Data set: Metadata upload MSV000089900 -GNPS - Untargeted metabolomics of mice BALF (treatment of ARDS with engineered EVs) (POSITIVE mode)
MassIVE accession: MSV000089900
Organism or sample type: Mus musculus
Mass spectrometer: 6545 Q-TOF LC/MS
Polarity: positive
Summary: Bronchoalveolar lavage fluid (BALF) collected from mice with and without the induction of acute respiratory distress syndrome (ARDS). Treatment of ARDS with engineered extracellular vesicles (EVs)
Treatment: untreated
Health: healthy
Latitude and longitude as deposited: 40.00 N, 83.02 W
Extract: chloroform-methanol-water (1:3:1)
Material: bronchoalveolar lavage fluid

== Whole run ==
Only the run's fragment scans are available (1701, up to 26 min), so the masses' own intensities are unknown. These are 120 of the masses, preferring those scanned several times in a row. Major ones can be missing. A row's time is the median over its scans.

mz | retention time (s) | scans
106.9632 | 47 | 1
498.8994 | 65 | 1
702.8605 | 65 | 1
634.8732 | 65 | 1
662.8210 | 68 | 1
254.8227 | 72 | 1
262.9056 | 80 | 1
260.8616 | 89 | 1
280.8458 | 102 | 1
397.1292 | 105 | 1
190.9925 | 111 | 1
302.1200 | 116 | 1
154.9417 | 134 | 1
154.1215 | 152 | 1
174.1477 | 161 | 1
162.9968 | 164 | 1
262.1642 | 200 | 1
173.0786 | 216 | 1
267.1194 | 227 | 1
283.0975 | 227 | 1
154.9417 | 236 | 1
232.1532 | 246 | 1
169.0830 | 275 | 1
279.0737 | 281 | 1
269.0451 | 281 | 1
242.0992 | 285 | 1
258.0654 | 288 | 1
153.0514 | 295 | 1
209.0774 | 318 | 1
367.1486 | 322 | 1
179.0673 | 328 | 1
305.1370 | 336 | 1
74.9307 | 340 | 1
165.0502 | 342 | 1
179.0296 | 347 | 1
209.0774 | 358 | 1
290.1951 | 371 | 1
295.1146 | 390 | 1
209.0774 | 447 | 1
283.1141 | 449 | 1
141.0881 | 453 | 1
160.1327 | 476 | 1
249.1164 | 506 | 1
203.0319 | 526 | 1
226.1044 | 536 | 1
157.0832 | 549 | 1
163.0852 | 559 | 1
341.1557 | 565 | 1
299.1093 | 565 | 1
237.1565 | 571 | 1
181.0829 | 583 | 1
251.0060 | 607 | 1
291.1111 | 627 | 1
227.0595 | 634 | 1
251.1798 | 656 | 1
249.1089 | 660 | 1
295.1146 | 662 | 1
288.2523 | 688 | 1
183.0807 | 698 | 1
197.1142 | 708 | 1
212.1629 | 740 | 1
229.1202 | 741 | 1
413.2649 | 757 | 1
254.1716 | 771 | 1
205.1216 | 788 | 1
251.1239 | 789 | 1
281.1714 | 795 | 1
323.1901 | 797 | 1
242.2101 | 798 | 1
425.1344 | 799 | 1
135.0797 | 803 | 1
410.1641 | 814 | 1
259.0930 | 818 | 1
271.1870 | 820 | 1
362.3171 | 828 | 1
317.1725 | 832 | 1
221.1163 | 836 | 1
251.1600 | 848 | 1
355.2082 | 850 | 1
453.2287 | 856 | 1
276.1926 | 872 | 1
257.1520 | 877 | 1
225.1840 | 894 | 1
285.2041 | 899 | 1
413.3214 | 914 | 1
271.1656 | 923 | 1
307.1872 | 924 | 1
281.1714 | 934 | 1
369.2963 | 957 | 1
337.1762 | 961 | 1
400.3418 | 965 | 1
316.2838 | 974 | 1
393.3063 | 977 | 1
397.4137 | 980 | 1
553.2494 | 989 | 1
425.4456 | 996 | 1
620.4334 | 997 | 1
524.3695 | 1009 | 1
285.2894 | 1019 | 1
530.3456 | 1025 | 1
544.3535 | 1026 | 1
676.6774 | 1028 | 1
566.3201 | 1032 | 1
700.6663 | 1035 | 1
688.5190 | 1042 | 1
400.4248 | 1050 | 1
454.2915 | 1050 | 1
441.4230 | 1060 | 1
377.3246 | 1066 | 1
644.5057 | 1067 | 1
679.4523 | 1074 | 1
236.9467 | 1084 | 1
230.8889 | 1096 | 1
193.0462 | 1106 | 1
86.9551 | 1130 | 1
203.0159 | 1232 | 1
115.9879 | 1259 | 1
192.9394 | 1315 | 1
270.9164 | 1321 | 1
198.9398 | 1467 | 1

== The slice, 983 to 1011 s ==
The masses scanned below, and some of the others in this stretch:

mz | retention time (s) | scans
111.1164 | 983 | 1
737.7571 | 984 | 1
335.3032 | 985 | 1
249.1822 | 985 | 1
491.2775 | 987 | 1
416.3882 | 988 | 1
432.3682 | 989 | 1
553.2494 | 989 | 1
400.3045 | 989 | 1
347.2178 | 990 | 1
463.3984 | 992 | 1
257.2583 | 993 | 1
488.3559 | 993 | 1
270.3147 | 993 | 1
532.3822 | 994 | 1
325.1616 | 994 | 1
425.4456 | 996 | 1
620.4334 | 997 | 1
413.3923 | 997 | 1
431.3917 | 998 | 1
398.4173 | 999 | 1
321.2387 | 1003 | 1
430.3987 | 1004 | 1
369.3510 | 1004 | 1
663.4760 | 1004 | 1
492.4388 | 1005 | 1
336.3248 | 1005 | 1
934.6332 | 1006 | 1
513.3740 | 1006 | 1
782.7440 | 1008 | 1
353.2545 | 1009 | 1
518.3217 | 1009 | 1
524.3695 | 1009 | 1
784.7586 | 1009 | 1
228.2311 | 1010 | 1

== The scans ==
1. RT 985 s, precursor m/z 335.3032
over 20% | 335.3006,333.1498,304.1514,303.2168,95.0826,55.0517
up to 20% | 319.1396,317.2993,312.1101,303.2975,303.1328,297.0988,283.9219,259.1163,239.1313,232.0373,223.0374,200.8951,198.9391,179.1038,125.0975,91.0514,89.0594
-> Ion formula C19H40N2NaO+; adduct and structure open. This ion alone may not settle the call. Some main peaks are unassigned, so the spectrum may be mixed.

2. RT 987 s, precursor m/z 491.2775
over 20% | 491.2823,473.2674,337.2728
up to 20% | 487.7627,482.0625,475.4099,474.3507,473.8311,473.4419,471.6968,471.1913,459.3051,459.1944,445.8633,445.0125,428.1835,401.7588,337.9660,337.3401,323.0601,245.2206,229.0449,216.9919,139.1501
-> Tentative formulas, best first: C23H43N2O7S+, score 0.11. Precursor loses H2O to 473.2674.

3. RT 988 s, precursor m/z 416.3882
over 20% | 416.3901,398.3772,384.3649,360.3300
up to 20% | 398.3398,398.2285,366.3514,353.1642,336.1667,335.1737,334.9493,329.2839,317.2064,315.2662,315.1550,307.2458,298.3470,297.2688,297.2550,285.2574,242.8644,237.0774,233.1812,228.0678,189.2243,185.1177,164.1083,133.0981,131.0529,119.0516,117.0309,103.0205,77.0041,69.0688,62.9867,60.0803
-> Precursor loses H2O to 398.3772.

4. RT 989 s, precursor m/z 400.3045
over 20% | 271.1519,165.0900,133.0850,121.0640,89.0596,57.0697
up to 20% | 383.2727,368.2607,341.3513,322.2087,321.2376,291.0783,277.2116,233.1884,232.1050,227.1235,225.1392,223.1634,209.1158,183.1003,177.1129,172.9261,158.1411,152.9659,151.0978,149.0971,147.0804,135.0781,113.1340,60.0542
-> Likely Triton X-45(n=4), CC(C)(C)CC(C)(C)c1ccc(OCCOCCOCCOCCO)cc1 (C22H38O5, [M+NH4]+). Likely class: Benzene and substituted derivatives.
Peak assignments:
57.0697: C4H9+ (piece *C(C)(C)C)
121.0640: C8H9O+
147.0804: C10H11O+
165.0900: C10H13O2+
183.1003: C10H15O3+
209.1158: C12H17O3+
271.1519: C14H23O5+ (piece *c1ccc(OCCOCCOCCOCCO)cc1)
Ranked candidates for C22H38O5 [M+NH4]+:
Triton X-45(n=4), CC(C)(C)CC(C)(C)c1ccc(OCCOCCOCCOCCO)cc1: 0.79
none of these: 0.21

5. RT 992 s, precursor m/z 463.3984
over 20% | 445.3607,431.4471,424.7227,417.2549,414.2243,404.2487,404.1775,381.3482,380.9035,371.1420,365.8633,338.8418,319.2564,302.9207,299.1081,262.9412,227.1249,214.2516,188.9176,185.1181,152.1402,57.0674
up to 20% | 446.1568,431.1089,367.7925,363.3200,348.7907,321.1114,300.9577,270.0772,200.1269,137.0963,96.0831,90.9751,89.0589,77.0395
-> No confident match or formula.

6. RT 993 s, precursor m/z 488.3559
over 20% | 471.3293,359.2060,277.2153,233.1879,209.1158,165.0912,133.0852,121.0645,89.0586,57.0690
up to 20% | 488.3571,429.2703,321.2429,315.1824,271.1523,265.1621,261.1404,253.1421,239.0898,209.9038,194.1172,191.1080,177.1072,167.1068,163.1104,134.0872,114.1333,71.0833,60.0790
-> Tentatively CC(C)(C)CC(C)(C)c1ccc(OCCOCCOCCOCCOCCOCCO)cc1 (C26H46O7, [M+NH4]+). Likely class: Benzene and substituted derivatives.
Peak assignments:
57.0690: C4H9+
121.0645: C8H9O+
163.1104: C11H15O+
165.0912: C10H13O2+
167.1068: C10H15O2+
209.1158: C12H17O3+
233.1879: C16H25O+
239.0898: C12H15O5+
253.1421: C14H21O4+
271.1523: C14H23O5+
359.2060: C18H31O7+
471.3293: C26H47O7+
488.3571: precursor
Ranked candidates for C26H46O7 [M+NH4]+:
CC(C)(C)CC(C)(C)c1ccc(OCCOCCOCCOCCOCCOCCO)cc1: 0.70
none of these: 0.30

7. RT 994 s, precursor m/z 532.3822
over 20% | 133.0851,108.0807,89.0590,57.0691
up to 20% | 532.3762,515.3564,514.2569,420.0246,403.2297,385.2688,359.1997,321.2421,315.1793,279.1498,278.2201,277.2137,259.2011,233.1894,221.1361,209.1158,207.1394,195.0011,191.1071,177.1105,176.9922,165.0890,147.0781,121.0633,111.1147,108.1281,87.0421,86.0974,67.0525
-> Best ion formula, uncertain: C28H54NO8+. Likely class: Benzene and substituted derivatives.
Peak assignments:
57.0691: C4H9+
121.0633: C8H9O+
209.1158: C12H17O3+
233.1894: C16H25O+
277.2137: C18H29O2+
403.2297: C20H35O8+
515.3564: C28H51O8+
532.3762: precursor

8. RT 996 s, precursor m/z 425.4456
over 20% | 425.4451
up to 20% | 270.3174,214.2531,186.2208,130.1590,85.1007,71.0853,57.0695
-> [M+H]+ of C27H56N2O; probably 1-dodecyl-3-tetradecylurea, CCCCCCCCCCCCCCNC(=O)NCCCCCCCCCCCC or a near isomer. Likely class: Organic carbonic acids and derivatives.
Peak assignments:
57.0695: C4H9+
71.0853: C5H11+
85.1007: C6H13+
130.1590: C8H20N+
186.2208: C12H28N+
214.2531: C14H32N+
425.4451: precursor

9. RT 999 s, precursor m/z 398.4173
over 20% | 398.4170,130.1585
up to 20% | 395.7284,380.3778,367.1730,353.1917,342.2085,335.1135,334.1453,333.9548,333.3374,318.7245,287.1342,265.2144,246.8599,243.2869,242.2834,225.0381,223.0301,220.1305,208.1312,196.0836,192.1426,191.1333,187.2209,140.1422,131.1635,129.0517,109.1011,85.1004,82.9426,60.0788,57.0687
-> Ion formula C25H53N2O+; adduct and structure open. What was isolated is the M+1 isotope of that ion.

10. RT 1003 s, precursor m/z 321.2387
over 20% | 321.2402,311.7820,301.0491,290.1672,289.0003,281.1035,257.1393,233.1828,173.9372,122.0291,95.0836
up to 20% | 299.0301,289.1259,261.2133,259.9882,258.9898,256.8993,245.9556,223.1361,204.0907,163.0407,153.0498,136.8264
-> Best ion formula, uncertain: C18H34NaO3+. This ion alone may not settle the call. Some main peaks are unassigned, so the spectrum may be mixed.

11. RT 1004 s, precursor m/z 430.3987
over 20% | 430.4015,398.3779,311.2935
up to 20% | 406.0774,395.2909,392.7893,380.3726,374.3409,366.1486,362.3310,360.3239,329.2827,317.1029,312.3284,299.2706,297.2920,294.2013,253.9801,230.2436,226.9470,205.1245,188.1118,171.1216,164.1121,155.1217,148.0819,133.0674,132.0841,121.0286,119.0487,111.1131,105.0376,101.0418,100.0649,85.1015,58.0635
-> No annotation.

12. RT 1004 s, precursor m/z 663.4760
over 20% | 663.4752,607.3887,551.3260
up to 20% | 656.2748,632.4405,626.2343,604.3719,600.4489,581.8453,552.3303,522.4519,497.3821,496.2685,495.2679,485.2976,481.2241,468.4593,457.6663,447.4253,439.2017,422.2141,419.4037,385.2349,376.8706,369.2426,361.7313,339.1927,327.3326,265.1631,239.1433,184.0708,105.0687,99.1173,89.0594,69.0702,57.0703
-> Best ion formula, uncertain: C37H68NaO8+. This ion alone may not settle the call.

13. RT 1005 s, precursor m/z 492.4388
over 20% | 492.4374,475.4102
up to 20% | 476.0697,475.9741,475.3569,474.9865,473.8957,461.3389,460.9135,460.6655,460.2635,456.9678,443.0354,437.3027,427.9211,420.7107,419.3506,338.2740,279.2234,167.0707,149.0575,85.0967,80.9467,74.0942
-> Best ion formula, uncertain: C31H58NO3+.
Peak assignments:
419.3506: C27H47O3+
475.4102: C31H55O3+
492.4374: precursor

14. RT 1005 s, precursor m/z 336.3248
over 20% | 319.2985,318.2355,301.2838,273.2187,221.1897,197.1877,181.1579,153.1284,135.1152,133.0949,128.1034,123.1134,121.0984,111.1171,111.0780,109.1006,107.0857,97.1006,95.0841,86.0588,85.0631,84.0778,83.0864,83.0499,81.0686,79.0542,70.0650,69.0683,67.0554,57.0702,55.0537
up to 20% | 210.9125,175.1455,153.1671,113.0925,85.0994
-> A weak lead: FA 22:2 amide, C22H41NO, [M+H]+.

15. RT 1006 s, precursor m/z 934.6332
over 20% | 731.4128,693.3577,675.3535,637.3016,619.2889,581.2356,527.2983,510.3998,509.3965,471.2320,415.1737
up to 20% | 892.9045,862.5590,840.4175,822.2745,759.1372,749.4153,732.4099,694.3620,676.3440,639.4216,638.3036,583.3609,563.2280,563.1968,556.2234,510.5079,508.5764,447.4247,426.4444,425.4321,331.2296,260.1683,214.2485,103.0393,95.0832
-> Best ion formula, uncertain: C56H88NO10+. This scan alone may not settle the call.
Peak assignments:
103.0393: C4H7O3+
331.2296: C24H29N+•
415.1737: C23H27O7+
425.4321: C28H57O2+
471.2320: C34H31O2+
508.5764: C35H74N+
509.3965: C34H53O3+
510.3998: C26H56NO8+
527.2983: C31H43O7+
581.2356: C32H37O10+
583.3609: C35H51O7+
637.3016: C36H45O10+
639.4216: C39H59O7+
693.3577: C40H53O10+

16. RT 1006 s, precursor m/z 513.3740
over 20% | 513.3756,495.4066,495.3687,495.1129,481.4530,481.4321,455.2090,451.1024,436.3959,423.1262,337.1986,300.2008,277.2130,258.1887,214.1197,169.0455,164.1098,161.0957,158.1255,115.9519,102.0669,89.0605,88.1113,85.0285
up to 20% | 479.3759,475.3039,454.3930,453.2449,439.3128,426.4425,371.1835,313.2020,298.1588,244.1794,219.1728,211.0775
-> Not annotated.

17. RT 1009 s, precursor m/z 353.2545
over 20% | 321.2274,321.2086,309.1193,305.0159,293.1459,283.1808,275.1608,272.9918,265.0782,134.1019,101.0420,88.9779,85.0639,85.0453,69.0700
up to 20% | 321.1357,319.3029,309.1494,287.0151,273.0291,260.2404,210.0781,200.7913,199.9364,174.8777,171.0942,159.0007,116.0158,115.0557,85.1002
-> Precursor loses CH4O to 321.2274.

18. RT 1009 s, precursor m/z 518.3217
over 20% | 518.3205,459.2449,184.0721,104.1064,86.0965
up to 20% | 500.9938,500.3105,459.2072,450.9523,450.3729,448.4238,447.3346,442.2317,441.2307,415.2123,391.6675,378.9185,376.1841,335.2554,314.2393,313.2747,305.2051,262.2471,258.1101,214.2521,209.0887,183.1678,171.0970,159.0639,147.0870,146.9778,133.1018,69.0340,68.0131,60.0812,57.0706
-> Probably LPC 18:3, C26H48NO7P, as [M+H]+.
Peak assignments:
57.0706: C4H9+
60.0812: C3H10N+
68.0131: C3H2NO+
69.0340: C4H5O+
86.0965: C5H12N+
104.1064: C5H14NO+
159.0639: C7H11O4+
184.0721: C5H15NO4P+
500.3105: C26H47NO6P+
518.3205: precursor

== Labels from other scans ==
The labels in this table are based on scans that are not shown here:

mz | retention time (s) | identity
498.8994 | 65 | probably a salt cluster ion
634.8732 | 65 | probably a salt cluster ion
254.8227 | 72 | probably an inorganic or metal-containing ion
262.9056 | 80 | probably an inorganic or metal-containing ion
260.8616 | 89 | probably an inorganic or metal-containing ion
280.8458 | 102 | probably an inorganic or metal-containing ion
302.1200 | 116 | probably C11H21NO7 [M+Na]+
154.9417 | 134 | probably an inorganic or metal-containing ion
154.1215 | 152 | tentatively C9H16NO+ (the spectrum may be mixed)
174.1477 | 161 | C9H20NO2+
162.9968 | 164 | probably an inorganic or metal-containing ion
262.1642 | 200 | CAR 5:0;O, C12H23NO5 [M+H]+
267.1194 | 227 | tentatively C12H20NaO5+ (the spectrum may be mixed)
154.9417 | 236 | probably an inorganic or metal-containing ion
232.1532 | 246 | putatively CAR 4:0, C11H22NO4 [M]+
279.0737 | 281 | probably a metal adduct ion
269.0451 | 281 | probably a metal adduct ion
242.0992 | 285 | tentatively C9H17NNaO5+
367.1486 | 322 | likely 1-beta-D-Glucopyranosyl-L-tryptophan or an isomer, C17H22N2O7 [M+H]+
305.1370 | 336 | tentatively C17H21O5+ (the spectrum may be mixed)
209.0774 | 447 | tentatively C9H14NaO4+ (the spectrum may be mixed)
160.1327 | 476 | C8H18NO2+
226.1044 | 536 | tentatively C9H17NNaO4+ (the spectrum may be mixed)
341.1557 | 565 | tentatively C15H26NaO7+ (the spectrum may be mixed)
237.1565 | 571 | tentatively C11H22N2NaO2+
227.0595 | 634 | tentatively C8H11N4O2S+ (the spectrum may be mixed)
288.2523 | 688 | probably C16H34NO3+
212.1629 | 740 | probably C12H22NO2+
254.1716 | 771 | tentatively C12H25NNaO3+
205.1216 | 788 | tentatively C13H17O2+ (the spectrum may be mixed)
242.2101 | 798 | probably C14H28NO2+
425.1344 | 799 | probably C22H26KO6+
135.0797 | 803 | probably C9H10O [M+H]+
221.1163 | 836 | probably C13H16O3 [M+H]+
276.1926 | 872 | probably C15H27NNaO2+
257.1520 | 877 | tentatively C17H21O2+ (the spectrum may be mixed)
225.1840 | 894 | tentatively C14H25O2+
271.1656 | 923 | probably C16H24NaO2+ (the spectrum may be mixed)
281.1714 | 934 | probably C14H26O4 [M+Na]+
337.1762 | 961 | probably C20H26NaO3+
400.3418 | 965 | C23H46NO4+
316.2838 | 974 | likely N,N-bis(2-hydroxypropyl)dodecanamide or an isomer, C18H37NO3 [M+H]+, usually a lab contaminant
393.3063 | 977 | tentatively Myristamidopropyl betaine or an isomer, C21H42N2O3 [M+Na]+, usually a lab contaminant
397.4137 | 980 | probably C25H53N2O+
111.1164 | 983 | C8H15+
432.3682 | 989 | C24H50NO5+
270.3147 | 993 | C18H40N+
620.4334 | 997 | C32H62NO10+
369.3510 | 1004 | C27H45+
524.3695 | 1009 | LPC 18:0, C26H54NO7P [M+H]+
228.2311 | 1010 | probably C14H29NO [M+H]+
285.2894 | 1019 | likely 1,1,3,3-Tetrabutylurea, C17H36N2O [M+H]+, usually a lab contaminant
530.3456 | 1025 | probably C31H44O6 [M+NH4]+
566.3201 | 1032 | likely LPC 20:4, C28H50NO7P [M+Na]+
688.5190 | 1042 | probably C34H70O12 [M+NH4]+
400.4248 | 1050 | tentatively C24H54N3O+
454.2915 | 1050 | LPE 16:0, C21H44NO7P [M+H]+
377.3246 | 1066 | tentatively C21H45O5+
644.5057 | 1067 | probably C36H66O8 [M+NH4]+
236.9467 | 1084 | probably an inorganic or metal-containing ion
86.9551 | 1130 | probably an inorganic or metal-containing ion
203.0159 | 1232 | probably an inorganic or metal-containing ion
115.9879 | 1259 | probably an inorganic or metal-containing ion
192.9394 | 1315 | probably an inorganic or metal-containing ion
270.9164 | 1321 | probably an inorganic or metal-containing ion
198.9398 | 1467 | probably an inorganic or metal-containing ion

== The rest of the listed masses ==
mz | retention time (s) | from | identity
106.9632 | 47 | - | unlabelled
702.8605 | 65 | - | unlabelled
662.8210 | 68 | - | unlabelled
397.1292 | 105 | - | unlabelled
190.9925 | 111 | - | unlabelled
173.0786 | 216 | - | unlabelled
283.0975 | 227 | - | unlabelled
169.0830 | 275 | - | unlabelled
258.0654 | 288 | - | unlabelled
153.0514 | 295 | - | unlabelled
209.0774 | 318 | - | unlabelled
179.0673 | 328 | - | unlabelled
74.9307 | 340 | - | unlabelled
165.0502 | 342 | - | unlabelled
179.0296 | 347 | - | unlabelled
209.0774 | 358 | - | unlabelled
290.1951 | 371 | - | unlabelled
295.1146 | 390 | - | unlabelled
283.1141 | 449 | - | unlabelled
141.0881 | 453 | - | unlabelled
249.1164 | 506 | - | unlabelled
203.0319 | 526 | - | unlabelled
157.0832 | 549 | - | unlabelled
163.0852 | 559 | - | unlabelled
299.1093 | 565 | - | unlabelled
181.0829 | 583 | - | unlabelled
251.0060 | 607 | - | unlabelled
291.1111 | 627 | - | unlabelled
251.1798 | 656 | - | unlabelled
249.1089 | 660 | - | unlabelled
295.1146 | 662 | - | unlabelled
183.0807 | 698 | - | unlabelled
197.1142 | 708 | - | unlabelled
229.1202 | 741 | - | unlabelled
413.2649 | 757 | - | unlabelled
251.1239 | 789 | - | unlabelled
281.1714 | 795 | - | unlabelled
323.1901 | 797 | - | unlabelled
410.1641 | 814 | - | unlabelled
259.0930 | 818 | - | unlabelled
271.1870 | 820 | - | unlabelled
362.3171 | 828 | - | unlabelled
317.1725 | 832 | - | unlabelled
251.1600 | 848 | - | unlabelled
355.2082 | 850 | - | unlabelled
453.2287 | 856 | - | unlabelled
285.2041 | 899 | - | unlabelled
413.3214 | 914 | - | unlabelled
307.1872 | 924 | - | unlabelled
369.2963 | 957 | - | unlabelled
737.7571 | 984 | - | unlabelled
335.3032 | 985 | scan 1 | probably C19H40N2NaO+ (the spectrum may be mixed)
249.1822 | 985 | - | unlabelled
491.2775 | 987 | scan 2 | unlabelled
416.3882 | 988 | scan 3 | unlabelled
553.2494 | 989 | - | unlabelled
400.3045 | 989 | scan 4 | likely Triton X-45(n=4), C22H38O5 [M+NH4]+, usually a lab contaminant
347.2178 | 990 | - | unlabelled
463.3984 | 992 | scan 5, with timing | probably [M+K]+ of the molecule that gives 425.4456 (likely 1-dodecyl-3-tetradecylurea or an isomer), usually a lab contaminant
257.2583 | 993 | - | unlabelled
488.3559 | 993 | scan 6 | tentatively CC(C)(C)CC(C)(C)c1ccc(OCCOCCOCCOCCOCCOCCO)cc1, C26H46O7 [M+NH4]+, usually a lab contaminant
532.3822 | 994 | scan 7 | tentatively C28H54NO8+
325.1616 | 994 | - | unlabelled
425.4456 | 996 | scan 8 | likely 1-dodecyl-3-tetradecylurea or an isomer, C27H56N2O [M+H]+, usually a lab contaminant
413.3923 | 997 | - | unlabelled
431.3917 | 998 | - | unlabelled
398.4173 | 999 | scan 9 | perhaps an isotope peak of C25H53N2O+
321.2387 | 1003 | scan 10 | tentatively C18H34NaO3+ (the spectrum may be mixed)
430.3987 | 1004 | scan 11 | unlabelled
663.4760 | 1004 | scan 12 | tentatively C37H68NaO8+
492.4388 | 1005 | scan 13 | tentatively C31H58NO3+
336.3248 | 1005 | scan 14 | tentatively FA 22:2 amide, C22H41NO [M+H]+, usually a lab contaminant
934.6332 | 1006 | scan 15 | tentatively C56H88NO10+
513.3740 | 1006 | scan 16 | unlabelled
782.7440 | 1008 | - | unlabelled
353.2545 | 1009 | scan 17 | unlabelled
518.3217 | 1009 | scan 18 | likely LPC 18:3, C26H48NO7P [M+H]+
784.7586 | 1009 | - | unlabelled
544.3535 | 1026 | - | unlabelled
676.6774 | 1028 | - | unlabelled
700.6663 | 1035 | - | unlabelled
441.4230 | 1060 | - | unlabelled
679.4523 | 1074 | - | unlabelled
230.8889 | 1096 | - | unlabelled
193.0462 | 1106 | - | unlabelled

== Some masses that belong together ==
- At 996 s, 2 masses probably come from one molecule, likely 1-dodecyl-3-tetradecylurea or an isomer (C27H56N2O), usually a lab contaminant: 425.4456 [M+H]+ and 463.3984 [M+K]+.